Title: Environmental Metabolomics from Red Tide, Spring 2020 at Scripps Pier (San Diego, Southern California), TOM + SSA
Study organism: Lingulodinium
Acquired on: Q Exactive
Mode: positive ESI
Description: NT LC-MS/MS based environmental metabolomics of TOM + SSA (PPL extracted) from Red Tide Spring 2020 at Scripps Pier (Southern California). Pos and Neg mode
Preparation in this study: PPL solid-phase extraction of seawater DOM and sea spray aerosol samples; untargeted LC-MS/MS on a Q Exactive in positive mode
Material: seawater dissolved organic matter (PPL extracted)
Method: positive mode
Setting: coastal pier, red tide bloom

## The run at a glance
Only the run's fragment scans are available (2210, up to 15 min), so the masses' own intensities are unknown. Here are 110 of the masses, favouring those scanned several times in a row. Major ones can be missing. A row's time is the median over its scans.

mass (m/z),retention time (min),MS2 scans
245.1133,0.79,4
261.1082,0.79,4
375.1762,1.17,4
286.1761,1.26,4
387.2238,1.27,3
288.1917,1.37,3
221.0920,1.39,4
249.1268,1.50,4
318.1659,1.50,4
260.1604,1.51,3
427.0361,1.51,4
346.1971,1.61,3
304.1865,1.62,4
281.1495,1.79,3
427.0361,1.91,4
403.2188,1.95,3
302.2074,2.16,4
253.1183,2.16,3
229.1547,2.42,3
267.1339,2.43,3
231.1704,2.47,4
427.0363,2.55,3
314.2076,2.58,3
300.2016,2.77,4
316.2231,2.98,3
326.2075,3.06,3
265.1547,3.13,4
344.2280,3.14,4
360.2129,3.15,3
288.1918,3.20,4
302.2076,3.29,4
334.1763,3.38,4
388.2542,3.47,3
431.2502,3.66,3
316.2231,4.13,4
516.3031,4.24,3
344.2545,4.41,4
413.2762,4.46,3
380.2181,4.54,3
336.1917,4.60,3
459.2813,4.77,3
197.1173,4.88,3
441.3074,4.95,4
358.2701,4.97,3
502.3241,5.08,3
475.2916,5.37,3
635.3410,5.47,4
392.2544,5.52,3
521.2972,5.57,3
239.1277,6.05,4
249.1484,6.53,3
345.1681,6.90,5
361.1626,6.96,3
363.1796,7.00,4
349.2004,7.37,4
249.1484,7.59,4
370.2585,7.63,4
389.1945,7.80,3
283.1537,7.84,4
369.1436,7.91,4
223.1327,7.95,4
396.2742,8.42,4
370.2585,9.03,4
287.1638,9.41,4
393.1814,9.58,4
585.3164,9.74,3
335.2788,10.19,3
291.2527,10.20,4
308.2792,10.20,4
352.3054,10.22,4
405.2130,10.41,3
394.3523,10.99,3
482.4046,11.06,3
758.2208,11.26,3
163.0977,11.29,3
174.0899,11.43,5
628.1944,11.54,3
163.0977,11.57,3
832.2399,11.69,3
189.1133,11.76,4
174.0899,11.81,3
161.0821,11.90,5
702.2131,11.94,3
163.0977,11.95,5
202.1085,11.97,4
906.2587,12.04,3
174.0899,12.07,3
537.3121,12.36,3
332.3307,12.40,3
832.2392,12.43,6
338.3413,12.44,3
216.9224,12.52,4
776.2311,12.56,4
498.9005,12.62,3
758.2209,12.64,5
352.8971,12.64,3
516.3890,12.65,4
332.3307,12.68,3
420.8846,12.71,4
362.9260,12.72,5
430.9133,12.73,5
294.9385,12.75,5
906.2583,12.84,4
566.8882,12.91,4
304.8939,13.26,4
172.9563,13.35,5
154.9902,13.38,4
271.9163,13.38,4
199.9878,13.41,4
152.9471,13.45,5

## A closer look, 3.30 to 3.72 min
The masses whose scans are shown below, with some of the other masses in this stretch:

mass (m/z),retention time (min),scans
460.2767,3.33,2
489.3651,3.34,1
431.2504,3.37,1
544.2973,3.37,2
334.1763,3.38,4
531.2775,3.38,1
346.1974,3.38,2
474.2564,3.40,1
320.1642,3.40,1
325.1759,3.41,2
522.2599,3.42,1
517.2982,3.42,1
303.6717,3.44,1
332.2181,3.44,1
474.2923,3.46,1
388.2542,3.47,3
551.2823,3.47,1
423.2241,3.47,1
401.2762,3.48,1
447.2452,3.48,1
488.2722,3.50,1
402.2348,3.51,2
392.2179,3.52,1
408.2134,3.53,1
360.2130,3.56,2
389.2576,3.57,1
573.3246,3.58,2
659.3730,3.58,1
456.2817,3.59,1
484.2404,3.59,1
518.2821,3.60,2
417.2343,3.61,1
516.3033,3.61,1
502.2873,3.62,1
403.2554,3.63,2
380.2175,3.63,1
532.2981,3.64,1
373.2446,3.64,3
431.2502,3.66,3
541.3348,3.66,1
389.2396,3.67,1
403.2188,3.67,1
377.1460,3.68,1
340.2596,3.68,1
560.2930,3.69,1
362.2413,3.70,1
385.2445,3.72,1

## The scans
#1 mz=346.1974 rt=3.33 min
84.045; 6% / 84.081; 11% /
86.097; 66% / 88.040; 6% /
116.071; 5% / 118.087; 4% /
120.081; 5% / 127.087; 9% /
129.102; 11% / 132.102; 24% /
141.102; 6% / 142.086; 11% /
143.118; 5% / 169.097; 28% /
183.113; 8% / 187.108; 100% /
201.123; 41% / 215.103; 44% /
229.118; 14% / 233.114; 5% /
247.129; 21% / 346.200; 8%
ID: C15H28N3O6+; most likely C15H27N3O6 as [M+H]+. No structure assigned. Estimated probability 0.99. Likely class: Polypeptides.
Peak assignments: 84.045: C4H6NO+; 84.081: C5H10N+; 86.097: C5H12N+; 88.040: C3H6NO2+; 116.071: C5H10NO2+; 120.081: C8H10N+; 127.087: C6H11N2O+; 129.102: C6H13N2O+; 132.102: C6H14NO2+; 141.102: C7H13N2O+; 142.086: C7H12NO2+; 143.118: C7H15N2O+; 169.097: C8H13N2O2+; 183.113: C9H15N2O2+; 187.108: C8H15N2O3+; 201.123: C9H17N2O3+; 215.103: C9H15N2O4+; 229.118: C10H17N2O4+; 233.114: C9H17N2O5+; 247.129: C10H19N2O5+ (loss of C5H9NO); 346.200: C15H28N3O6+ precursor
Possible structures for C15H27N3O6 [M+H]+ (probability): Val-Asp-Ile, CCC(C)C(NC(=O)C(CC(=O)O)NC(=O)C(N)C(C)C)C(=O)O 6%; Asp-Val-Ile, CCC(C)C(NC(=O)C(NC(=O)C(N)CC(=O)O)C(C)C)C(=O)O 4%; Leu-Asp-Val, CC(C)CC(N)C(=O)NC(CC(=O)O)C(=O)NC(C(=O)O)C(C)C 4%; Val-Asp-Leu, CC(C)CC(NC(=O)C(CC(=O)O)NC(=O)C(N)C(C)C)C(=O)O 3%; Asp-Val-Leu, CC(C)CC(NC(=O)C(NC(=O)C(N)CC(=O)O)C(C)C)C(=O)O 3%; other 80%

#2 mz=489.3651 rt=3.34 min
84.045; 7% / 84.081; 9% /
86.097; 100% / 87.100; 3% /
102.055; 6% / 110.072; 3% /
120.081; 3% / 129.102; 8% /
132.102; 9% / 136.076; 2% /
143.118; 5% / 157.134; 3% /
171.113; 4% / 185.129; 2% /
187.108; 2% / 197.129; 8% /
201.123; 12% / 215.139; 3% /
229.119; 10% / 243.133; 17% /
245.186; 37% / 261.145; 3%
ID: Ion formula C24H49N4O6+; adduct and structure open. Estimated probability 1.00.
Peak assignments: 84.045: C4H6NO+; 84.081: C5H10N+; 86.097: C5H12N+; 102.055: C4H8NO2+; 129.102: C6H13N2O+; 132.102: C6H14NO2+; 143.118: C7H15N2O+; 197.129: C10H17N2O2+; 201.123: C9H17N2O3+; 229.119: C10H17N2O4+; 243.133: C11H19N2O4+; 245.186: C12H25N2O3+
Possible structures for C12H24N2O3 [2M+H]+ (probability): Leucylleucine, CC(C)CC(N)C(=O)NC(CC(C)C)C(=O)O 28%; H-Leu-Ile-OH, CCC(C)C(NC(=O)C(N)CC(C)C)C(=O)O 10%; H-Ile-Leu-OH, CCC(C)C(N)C(=O)NC(CC(C)C)C(=O)O 9%; Isoleucylisoleucine, CCC(C)C(N)C(=O)NC(C(=O)O)C(C)CC 6%; other 47%

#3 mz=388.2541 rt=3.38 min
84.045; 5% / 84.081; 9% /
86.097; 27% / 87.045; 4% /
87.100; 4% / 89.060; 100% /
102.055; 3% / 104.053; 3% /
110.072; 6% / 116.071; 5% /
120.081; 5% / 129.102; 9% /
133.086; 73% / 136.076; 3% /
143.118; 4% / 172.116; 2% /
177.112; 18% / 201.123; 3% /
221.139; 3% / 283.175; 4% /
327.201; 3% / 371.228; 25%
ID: Ion formula C16H38NO9+; adduct and structure open. Estimated probability 0.99. Likely class: Organooxygen compounds.
Peak assignments: 87.045: C4H7O2+; 89.060: C4H9O2+; 133.086: C6H13O3+; 177.112: C8H17O4+; 371.228: C16H35O9+ (loss of NH3)

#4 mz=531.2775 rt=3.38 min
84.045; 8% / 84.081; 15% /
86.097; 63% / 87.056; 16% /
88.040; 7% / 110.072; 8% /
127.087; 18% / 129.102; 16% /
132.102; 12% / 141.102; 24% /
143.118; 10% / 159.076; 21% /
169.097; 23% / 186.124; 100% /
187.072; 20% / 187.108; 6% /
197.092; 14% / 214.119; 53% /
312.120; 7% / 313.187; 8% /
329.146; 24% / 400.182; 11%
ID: C22H39N6O9+; most likely C22H38N6O9 as [M+H]+. No structure assigned. Estimated probability 0.96.
Peak assignments: 84.045: C4H6NO+; 84.081: C5H10N+; 86.097: C5H12N+; 87.056: C3H7N2O+; 88.040: C3H6NO2+; 110.072: C5H8N3+; 127.087: C6H11N2O+; 129.102: C6H13N2O+; 132.102: C6H14NO2+; 141.102: C7H13N2O+; 143.118: C7H15N2O+; 159.076: C6H11N2O3+; 169.097: C8H13N2O2+; 186.124: C8H16N3O2+; 187.072: C7H11N2O4+; 187.108: C8H15N2O3+; 197.092: C9H13N2O3+; 214.119: C9H16N3O3+; 312.120: C13H18N3O6+; 329.146: C13H21N4O6+; 400.182: C16H26N5O7+

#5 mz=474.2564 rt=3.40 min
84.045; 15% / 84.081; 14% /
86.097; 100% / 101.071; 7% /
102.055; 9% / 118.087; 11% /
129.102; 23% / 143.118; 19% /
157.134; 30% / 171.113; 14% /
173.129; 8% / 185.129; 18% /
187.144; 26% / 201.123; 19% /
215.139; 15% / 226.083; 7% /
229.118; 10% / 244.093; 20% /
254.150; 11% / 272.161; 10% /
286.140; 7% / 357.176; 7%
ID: C20H36N5O8+; most likely C20H35N5O8 as [M+H]+. No structure assigned. Estimated probability 0.93.
Peak assignments: 84.045: C4H6NO+; 84.081: C5H10N+; 86.097: C5H12N+; 101.071: C4H9N2O+; 102.055: C4H8NO2+; 118.087: C5H12NO2+; 129.102: C6H13N2O+; 143.118: C7H15N2O+; 157.134: C8H17N2O+; 171.113: C8H15N2O2+; 173.129: C8H17N2O2+; 185.129: C9H17N2O2+; 187.144: C9H19N2O2+; 201.123: C9H17N2O3+; 215.139: C10H19N2O3+; 226.083: C9H12N3O4+; 229.118: C10H17N2O4+; 244.093: C9H14N3O5+; 254.150: C12H20N3O3+; 272.161: C12H22N3O4+; 286.140: C12H20N3O5+; 357.176: C15H25N4O6+

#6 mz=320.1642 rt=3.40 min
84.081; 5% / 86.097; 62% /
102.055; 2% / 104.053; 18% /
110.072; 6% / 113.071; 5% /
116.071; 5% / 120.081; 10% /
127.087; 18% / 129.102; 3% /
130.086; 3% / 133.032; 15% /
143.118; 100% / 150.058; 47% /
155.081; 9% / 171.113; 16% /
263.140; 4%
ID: C13H26N3O4S+; most likely C13H25N3O4S as [M+H]+. No structure assigned. Estimated probability 0.99.
Peak assignments: 84.081: C5H10N+; 86.097: C5H12N+; 104.053: C4H10NS+; 110.072: C5H8N3+; 113.071: C5H9N2O+; 116.071: C5H10NO2+; 120.081: C8H10N+; 127.087: C6H11N2O+; 133.032: C5H9O2S+; 143.118: C7H15N2O+; 150.058: C5H12NO2S+; 155.081: C7H11N2O2+; 171.113: C8H15N2O2+
Possible structures for C13H25N3O4S [M+H]+ (probability): Gly-Leu-Met, CSCCC(NC(=O)C(CC(C)C)NC(=O)CN)C(=O)O 21%; Gly-Ile-Met, CCC(C)C(NC(=O)CN)C(=O)NC(CCSC)C(=O)O 4%; other 75%

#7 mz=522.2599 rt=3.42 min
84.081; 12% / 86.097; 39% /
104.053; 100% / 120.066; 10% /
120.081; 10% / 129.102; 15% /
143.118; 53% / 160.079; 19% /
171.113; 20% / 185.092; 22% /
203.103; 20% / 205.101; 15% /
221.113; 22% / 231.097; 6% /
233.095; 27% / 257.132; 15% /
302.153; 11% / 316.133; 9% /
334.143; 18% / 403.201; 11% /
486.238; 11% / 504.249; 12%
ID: C21H40N5O8S+; most likely C21H39N5O8S as [M+H]+. No structure assigned. Estimated probability 0.99.
Peak assignments: 84.081: C5H10N+; 86.097: C5H12N+; 104.053: C4H10NS+; 120.066: C4H10NO3+; 120.081: C8H10N+; 129.102: C6H13N2O+; 143.118: C7H15N2O+; 160.079: C7H14NOS+; 171.113: C8H15N2O2+; 185.092: C8H13N2O3+; 203.103: C8H15N2O4+; 221.113: C8H17N2O5+; 231.097: C9H15N2O5+; 302.153: C13H24N3O3S+; 316.133: C13H22N3O4S+; 334.143: C13H24N3O5S+; 403.201: C17H31N4O5S+; 486.238: C21H36N5O6S+ (loss of 2 H2O); 504.249: C21H38N5O7S+ (loss of H2O)

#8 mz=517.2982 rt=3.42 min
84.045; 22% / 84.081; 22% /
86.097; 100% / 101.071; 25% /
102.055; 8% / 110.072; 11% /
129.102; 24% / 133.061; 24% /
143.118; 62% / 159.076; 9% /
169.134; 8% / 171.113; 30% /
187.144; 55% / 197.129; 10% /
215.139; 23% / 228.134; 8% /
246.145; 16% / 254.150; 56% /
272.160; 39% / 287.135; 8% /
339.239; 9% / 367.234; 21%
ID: C22H41N6O8+; most likely C22H40N6O8 as [M+H]+. No structure assigned. Estimated probability 0.93.
Peak assignments: 84.045: C4H6NO+; 84.081: C5H10N+; 86.097: C5H12N+; 101.071: C4H9N2O+; 102.055: C4H8NO2+; 110.072: C5H8N3+; 129.102: C6H13N2O+; 133.061: C4H9N2O3+; 143.118: C7H15N2O+; 159.076: C6H11N2O3+; 169.134: C9H17N2O+; 171.113: C8H15N2O2+; 187.144: C9H19N2O2+; 197.129: C10H17N2O2+; 215.139: C10H19N2O3+; 228.134: C10H18N3O3+; 246.145: C10H20N3O4+; 254.150: C12H20N3O3+; 272.160: C12H22N3O4+; 287.135: C11H19N4O5+

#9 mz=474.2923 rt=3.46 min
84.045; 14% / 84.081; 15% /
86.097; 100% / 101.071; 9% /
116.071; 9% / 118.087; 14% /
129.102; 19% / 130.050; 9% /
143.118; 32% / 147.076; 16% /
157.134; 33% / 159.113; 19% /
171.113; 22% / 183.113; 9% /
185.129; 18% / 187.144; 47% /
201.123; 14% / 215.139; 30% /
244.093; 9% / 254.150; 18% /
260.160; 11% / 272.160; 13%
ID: C21H40N5O7+; most likely C21H39N5O7 as [M+H]+. No structure assigned. Estimated probability 0.91.
Peak assignments: 84.045: C4H6NO+; 84.081: C5H10N+; 86.097: C5H12N+; 101.071: C4H9N2O+; 116.071: C5H10NO2+; 118.087: C5H12NO2+; 129.102: C6H13N2O+; 130.050: C5H8NO3+; 143.118: C7H15N2O+; 147.076: C5H11N2O3+; 157.134: C8H17N2O+; 159.113: C7H15N2O2+; 171.113: C8H15N2O2+; 183.113: C9H15N2O2+; 185.129: C9H17N2O2+; 187.144: C9H19N2O2+; 201.123: C9H17N2O3+; 215.139: C10H19N2O3+; 244.093: C9H14N3O5+; 254.150: C12H20N3O3+; 260.160: C11H22N3O4+; 272.160: C12H22N3O4+

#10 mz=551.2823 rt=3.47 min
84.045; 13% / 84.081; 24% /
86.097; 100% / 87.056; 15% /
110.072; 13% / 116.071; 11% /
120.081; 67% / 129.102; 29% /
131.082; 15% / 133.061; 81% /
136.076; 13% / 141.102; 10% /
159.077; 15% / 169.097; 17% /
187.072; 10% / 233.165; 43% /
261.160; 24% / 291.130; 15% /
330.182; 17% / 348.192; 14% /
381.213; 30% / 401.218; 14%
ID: Best ion formula, uncertain: C25H39N6O8+. The call may need more than this one scan. Estimated probability 0.59.
Peak assignments: 84.045: C4H6NO+; 84.081: C5H10N+; 86.097: C5H12N+; 87.056: C3H7N2O+; 110.072: C5H8N3+; 116.071: C5H10NO2+; 120.081: C8H10N+; 129.102: C6H13N2O+; 131.082: C5H11N2O2+; 133.061: C4H9N2O3+; 136.076: C8H10NO+; 141.102: C7H13N2O+; 159.077: C6H11N2O3+; 169.097: C8H13N2O2+; 187.072: C7H11N2O4+; 233.165: C14H21N2O+; 261.160: C15H21N2O2+; 291.130: C10H19N4O6+; 330.182: C18H24N3O3+; 348.192: C18H26N3O4+; 381.213: C18H29N4O5+

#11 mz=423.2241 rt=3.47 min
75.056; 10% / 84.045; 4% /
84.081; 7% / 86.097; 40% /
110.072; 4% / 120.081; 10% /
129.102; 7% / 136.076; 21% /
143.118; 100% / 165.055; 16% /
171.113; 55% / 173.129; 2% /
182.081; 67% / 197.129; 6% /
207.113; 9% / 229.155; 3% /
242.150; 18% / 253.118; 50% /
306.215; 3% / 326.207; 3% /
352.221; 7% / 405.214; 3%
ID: C20H31N4O6+; most likely C20H30N4O6 as [M+H]+. No structure assigned. Estimated probability 1.00.
Peak assignments: 75.056: C2H7N2O+; 84.045: C4H6NO+; 84.081: C5H10N+; 86.097: C5H12N+; 120.081: C8H10N+; 129.102: C6H13N2O+; 136.076: C8H10NO+; 143.118: C7H15N2O+; 165.055: C9H9O3+; 171.113: C8H15N2O2+; 182.081: C9H12NO3+; 197.129: C10H17N2O2+; 207.113: C11H15N2O2+; 242.150: C11H20N3O3+; 253.118: C12H17N2O4+

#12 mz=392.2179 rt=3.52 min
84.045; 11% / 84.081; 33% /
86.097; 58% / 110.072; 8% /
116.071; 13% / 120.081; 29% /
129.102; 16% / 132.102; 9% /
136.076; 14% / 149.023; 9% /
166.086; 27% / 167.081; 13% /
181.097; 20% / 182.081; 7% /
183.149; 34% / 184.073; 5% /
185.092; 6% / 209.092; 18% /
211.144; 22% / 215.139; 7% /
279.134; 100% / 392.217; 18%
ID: C20H30N3O5+; most likely C20H29N3O5 as [M+H]+. No structure assigned. Estimated probability 1.00.
Peak assignments: 84.045: C4H6NO+; 84.081: C5H10N+; 86.097: C5H12N+; 110.072: C5H8N3+; 116.071: C5H10NO2+; 120.081: C8H10N+; 129.102: C6H13N2O+; 132.102: C6H14NO2+; 136.076: C8H10NO+; 149.023: C8H5O3+; 166.086: C9H12NO2+; 167.081: C8H11N2O2+; 181.097: C9H13N2O2+; 182.081: C9H12NO3+; 183.149: C10H19N2O+; 185.092: C8H13N2O3+; 209.092: C10H13N2O3+; 211.144: C11H19N2O2+; 215.139: C10H19N2O3+; 279.134: C14H19N2O4+; 392.217: C20H30N3O5+ precursor

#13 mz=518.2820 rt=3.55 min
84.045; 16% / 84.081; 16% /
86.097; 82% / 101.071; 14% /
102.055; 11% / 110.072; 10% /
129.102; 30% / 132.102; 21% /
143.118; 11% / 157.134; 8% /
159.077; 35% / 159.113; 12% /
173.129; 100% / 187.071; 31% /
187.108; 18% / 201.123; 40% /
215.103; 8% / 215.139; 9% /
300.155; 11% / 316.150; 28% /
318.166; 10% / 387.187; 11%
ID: C22H40N5O9+; most likely C22H39N5O9 as [M+H]+. No structure assigned. Estimated probability 0.97.
Peak assignments: 84.045: C4H6NO+; 84.081: C5H10N+; 86.097: C5H12N+; 101.071: C4H9N2O+; 102.055: C4H8NO2+; 110.072: C5H8N3+; 129.102: C6H13N2O+; 132.102: C6H14NO2+; 143.118: C7H15N2O+; 157.134: C8H17N2O+; 159.077: C6H11N2O3+; 159.113: C7H15N2O2+; 173.129: C8H17N2O2+; 187.071: C7H11N2O4+; 187.108: C8H15N2O3+; 201.123: C9H17N2O3+; 215.103: C9H15N2O4+; 215.139: C10H19N2O3+; 300.155: C13H22N3O5+; 316.150: C13H22N3O6+; 318.166: C13H24N3O6+; 387.187: C16H27N4O7+

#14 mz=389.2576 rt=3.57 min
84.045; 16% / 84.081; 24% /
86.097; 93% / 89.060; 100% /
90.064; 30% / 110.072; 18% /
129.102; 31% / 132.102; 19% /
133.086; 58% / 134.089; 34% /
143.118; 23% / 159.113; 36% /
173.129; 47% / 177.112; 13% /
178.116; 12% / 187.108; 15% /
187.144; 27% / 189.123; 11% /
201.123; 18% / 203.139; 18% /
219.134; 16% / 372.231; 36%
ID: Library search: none. No formula scored well. Precursor loses NH3 to 372.231. Small ions: 143.118 C7H15N2O+, 133.086 C6H13O3+, 132.102 C6H14NO2+, 129.102 C6H13N2O+, 89.060 C4H9O2+, 86.097 C5H12N+, 84.081 C5H10N+, 84.045 C4H6NO+. Possible markers: 133.086 (polyethylene glycol unit), 89.060 (polyethylene glycol unit), 86.097 (leucine or isoleucine immonium).

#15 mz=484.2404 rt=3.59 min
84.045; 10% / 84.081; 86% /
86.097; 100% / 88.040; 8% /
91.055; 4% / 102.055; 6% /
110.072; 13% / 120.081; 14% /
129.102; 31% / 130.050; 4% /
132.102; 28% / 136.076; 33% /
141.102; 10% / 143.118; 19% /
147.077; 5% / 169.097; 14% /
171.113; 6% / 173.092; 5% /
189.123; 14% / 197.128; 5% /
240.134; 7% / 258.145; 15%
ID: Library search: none. Formula candidates: C21H34N5O8+, score 0.09. Small ions: 173.092 C7H13N2O3+, 171.113 C8H15N2O2+, 143.118 C7H15N2O+, 141.102 C7H13N2O+, 136.076 C8H10NO+, 132.102 C6H14NO2+, 129.102 C6H13N2O+, 120.081 C8H10N+, 102.055 C4H8NO2+, 88.040 C3H6NO2+, 86.097 C5H12N+, 84.081 C5H10N+, 84.045 C4H6NO+. Possible markers: 136.076 (tyrosine immonium), 86.097 (leucine or isoleucine immonium), 84.081 (lysine or pipecolate immonium).

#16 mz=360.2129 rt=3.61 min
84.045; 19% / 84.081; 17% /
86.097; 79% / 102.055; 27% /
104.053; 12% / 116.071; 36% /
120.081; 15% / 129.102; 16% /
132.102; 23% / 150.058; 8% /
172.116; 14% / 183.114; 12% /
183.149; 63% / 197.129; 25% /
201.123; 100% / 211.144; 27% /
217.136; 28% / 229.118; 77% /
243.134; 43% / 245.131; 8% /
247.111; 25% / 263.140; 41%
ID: C16H30N3O6+; most likely C16H29N3O6 as [M+H]+. No structure assigned. Estimated probability 0.96.
Peak assignments: 84.045: C4H6NO+; 84.081: C5H10N+; 86.097: C5H12N+; 102.055: C4H8NO2+; 116.071: C5H10NO2+; 120.081: C8H10N+; 129.102: C6H13N2O+; 132.102: C6H14NO2+; 183.114: C9H15N2O2+; 183.149: C10H19N2O+; 197.129: C10H17N2O2+; 201.123: C9H17N2O3+; 211.144: C11H19N2O2+; 229.118: C10H17N2O4+; 243.134: C11H19N2O4+; 263.140: C14H19N2O3+

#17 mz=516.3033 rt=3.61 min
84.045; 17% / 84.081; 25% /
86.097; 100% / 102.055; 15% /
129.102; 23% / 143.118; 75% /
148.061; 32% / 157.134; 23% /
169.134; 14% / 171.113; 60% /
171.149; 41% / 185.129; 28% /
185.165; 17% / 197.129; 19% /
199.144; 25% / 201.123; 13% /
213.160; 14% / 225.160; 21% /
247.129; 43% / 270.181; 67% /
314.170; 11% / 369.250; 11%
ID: C23H42N5O8+; most likely C23H41N5O8 as [M+H]+. No structure assigned. Estimated probability 0.94.
Peak assignments: 84.045: C4H6NO+; 84.081: C5H10N+; 86.097: C5H12N+; 102.055: C4H8NO2+; 129.102: C6H13N2O+; 143.118: C7H15N2O+; 148.061: C5H10NO4+; 157.134: C8H17N2O+; 169.134: C9H17N2O+; 171.113: C8H15N2O2+; 171.149: C9H19N2O+; 185.129: C9H17N2O2+; 185.165: C10H21N2O+; 197.129: C10H17N2O2+; 199.144: C10H19N2O2+; 201.123: C9H17N2O3+; 213.160: C11H21N2O2+; 225.160: C12H21N2O2+; 247.129: C10H19N2O5+; 270.181: C13H24N3O3+; 314.170: C14H24N3O5+

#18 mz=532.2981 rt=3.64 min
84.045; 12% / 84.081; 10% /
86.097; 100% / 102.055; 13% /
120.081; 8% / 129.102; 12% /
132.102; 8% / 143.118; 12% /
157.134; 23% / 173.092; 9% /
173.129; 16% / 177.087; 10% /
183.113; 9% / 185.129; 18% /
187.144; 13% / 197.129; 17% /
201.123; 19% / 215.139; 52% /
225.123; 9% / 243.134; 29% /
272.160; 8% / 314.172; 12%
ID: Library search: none. Formula candidates: C23H42N5O9+, score 0.09. Small ions: 173.092 C7H13N2O3+, 132.102 C6H14NO2+, 129.102 C6H13N2O+, 120.081 C8H10N+, 102.055 C4H8NO2+, 86.097 C5H12N+, 84.081 C5H10N+, 84.045 C4H6NO+. Possible markers: 86.097 (leucine or isoleucine immonium).

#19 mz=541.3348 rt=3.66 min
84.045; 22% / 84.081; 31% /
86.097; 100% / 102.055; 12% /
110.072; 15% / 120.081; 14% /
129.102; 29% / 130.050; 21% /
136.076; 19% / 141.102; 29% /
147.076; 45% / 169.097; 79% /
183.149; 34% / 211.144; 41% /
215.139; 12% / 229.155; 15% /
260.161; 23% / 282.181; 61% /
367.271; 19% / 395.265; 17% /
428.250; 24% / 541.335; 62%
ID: C25H45N6O7+; most likely C25H44N6O7 as [M+H]+. No structure assigned. Estimated probability 0.96. Likely class: Polypeptides.
Peak assignments: 84.045: C4H6NO+; 84.081: C5H10N+; 86.097: C5H12N+; 102.055: C4H8NO2+; 110.072: C5H8N3+; 120.081: C8H10N+; 129.102: C6H13N2O+; 130.050: C5H8NO3+; 136.076: C8H10NO+; 141.102: C7H13N2O+; 147.076: C5H11N2O3+; 169.097: C8H13N2O2+; 183.149: C10H19N2O+; 211.144: C11H19N2O2+; 215.139: C10H19N2O3+; 229.155: C11H21N2O3+; 260.161: C11H22N3O4+; 282.181: C14H24N3O3+; 395.265: C20H35N4O4+; 428.250: C19H34N5O6+; 541.335: C25H45N6O7+ precursor

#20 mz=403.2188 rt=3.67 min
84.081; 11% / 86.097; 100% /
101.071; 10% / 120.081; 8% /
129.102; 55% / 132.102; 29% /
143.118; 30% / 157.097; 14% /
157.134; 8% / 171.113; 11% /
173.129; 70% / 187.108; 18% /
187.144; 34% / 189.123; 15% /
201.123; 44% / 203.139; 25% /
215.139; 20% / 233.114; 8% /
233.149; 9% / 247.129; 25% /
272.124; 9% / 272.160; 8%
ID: C17H31N4O7+; most likely C17H30N4O7 as [M+H]+. No structure assigned. Estimated probability 0.79.
Peak assignments: 84.081: C5H10N+; 86.097: C5H12N+; 101.071: C4H9N2O+; 120.081: C8H10N+; 129.102: C6H13N2O+; 132.102: C6H14NO2+; 143.118: C7H15N2O+; 157.097: C7H13N2O2+; 157.134: C8H17N2O+; 171.113: C8H15N2O2+; 173.129: C8H17N2O2+; 187.108: C8H15N2O3+; 187.144: C9H19N2O2+; 189.123: C8H17N2O3+; 201.123: C9H17N2O3+; 203.139: C9H19N2O3+; 215.139: C10H19N2O3+; 233.114: C9H17N2O5+; 233.149: C10H21N2O4+; 247.129: C10H19N2O5+; 272.124: C11H18N3O5+; 272.160: C12H22N3O4+

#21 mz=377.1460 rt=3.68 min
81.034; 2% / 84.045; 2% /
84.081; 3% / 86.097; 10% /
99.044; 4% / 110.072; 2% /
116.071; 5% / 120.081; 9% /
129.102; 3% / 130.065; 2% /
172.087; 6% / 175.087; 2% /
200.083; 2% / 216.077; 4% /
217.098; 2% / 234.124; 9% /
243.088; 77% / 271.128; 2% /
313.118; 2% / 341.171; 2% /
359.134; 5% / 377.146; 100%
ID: Tentative: Riboflavin (C17H20N4O6, [M+H]+), Cc1cc2nc3c(O)nc(=O)nc-3n(CC(O)C(O)C(O)CO)c2cc1C, or a close isomer.
Peak assignments: 81.034: C5H5O+; 99.044: C5H7O2+; 172.087: C10H10N3+; 200.083: C11H10N3O+; 216.077: C11H10N3O2+; 359.134: C17H19N4O5+ (loss of H2O); 377.146: C17H21N4O6+ precursor

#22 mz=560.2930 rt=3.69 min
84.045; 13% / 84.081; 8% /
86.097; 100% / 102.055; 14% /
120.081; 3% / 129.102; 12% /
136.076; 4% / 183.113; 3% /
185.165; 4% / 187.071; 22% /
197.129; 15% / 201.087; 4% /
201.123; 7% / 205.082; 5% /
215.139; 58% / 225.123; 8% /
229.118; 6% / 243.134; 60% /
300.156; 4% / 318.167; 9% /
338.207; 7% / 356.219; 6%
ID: [M+H]+ of C24H41N5O10; a weak lead is CCC(C)C(NC(=O)C(C)NC(=O)C(CC(C)C)NC(=O)C(N)CCC(=O)O)C(=O)NC(CC(=O)O)C(=O)O or something close to it. Estimated probability 0.51.
Peak assignments: 84.045: C4H6NO+; 84.081: C5H10N+; 86.097: C5H12N+; 102.055: C4H8NO2+; 129.102: C6H13N2O+; 187.071: C7H11N2O4+; 197.129: C10H17N2O2+; 201.123: C9H17N2O3+; 205.082: C7H13N2O5+; 215.139: C10H19N2O3+; 225.123: C11H17N2O3+; 229.118: C10H17N2O4+; 243.134: C11H19N2O4+; 300.156: C13H22N3O5+; 318.167: C13H24N3O6+; 338.207: C17H28N3O4+; 356.219: C17H30N3O5+

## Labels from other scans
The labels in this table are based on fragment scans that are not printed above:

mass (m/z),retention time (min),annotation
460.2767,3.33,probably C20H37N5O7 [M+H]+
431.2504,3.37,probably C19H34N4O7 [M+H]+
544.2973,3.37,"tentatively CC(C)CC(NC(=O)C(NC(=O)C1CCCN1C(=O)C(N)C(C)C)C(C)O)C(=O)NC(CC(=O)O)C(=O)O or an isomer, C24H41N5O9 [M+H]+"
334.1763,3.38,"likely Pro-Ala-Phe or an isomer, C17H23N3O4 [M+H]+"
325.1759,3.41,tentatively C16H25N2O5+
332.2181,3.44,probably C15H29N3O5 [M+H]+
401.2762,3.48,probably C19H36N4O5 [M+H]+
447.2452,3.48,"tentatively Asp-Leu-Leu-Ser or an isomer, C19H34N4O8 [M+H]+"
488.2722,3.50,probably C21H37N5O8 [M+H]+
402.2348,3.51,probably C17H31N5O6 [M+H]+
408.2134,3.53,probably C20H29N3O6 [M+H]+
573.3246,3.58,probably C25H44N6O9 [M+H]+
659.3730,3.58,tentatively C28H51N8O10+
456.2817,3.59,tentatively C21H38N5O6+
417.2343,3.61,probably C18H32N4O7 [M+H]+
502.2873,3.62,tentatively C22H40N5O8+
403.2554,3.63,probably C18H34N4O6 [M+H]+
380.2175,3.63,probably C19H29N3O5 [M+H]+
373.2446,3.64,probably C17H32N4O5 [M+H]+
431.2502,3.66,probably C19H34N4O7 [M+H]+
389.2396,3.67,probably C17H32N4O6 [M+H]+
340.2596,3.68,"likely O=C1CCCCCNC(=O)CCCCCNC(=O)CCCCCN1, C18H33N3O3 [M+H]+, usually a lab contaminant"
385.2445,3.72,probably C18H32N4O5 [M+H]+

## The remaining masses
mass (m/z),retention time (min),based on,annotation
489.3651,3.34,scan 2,C24H49N4O6+
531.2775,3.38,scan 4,probably C22H38N6O9 [M+H]+
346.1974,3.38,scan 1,probably C15H27N3O6 [M+H]+
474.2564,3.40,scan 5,probably C20H35N5O8 [M+H]+
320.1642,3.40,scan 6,probably C13H25N3O4S [M+H]+
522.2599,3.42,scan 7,probably C21H39N5O8S [M+H]+
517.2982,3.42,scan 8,probably C22H40N6O8 [M+H]+
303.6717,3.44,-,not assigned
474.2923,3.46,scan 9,probably C21H39N5O7 [M+H]+
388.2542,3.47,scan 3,"C16H38NO9+, in a PEG-type series, so probably a contaminant"
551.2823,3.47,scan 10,tentatively C25H39N6O8+
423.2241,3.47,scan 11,probably C20H30N4O6 [M+H]+
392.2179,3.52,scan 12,probably C20H29N3O5 [M+H]+
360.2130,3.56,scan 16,probably C16H29N3O6 [M+H]+
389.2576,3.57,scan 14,not assigned
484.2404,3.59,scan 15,not assigned
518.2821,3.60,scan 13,probably C22H39N5O9 [M+H]+
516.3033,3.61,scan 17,probably C23H41N5O8 [M+H]+
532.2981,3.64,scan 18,not assigned
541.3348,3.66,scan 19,probably C25H44N6O7 [M+H]+
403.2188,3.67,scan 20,probably C17H30N4O7 [M+H]+
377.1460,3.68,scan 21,"tentatively Riboflavin or an isomer, C17H20N4O6 [M+H]+"
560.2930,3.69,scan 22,"tentatively CCC(C)C(NC(=O)C(C)NC(=O)C(CC(C)C)NC(=O)C(N)CCC(=O)O)C(=O)NC(CC(=O)O)C(=O)O or an isomer, C24H41N5O10 [M+H]+"
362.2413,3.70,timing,"probably [M+Na]+ of the molecule that gives 340.2596 (likely O=C1CCCCCNC(=O)CCCCCNC(=O)CCCCCN1), usually a lab contaminant"

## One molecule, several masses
- At 3.68 min, 2 masses probably come from one molecule, likely O=C1CCCCCNC(=O)CCCCCNC(=O)CCCCCN1 (C18H33N3O3), usually a lab contaminant: 340.2596 [M+H]+ and 362.2413 [M+Na]+.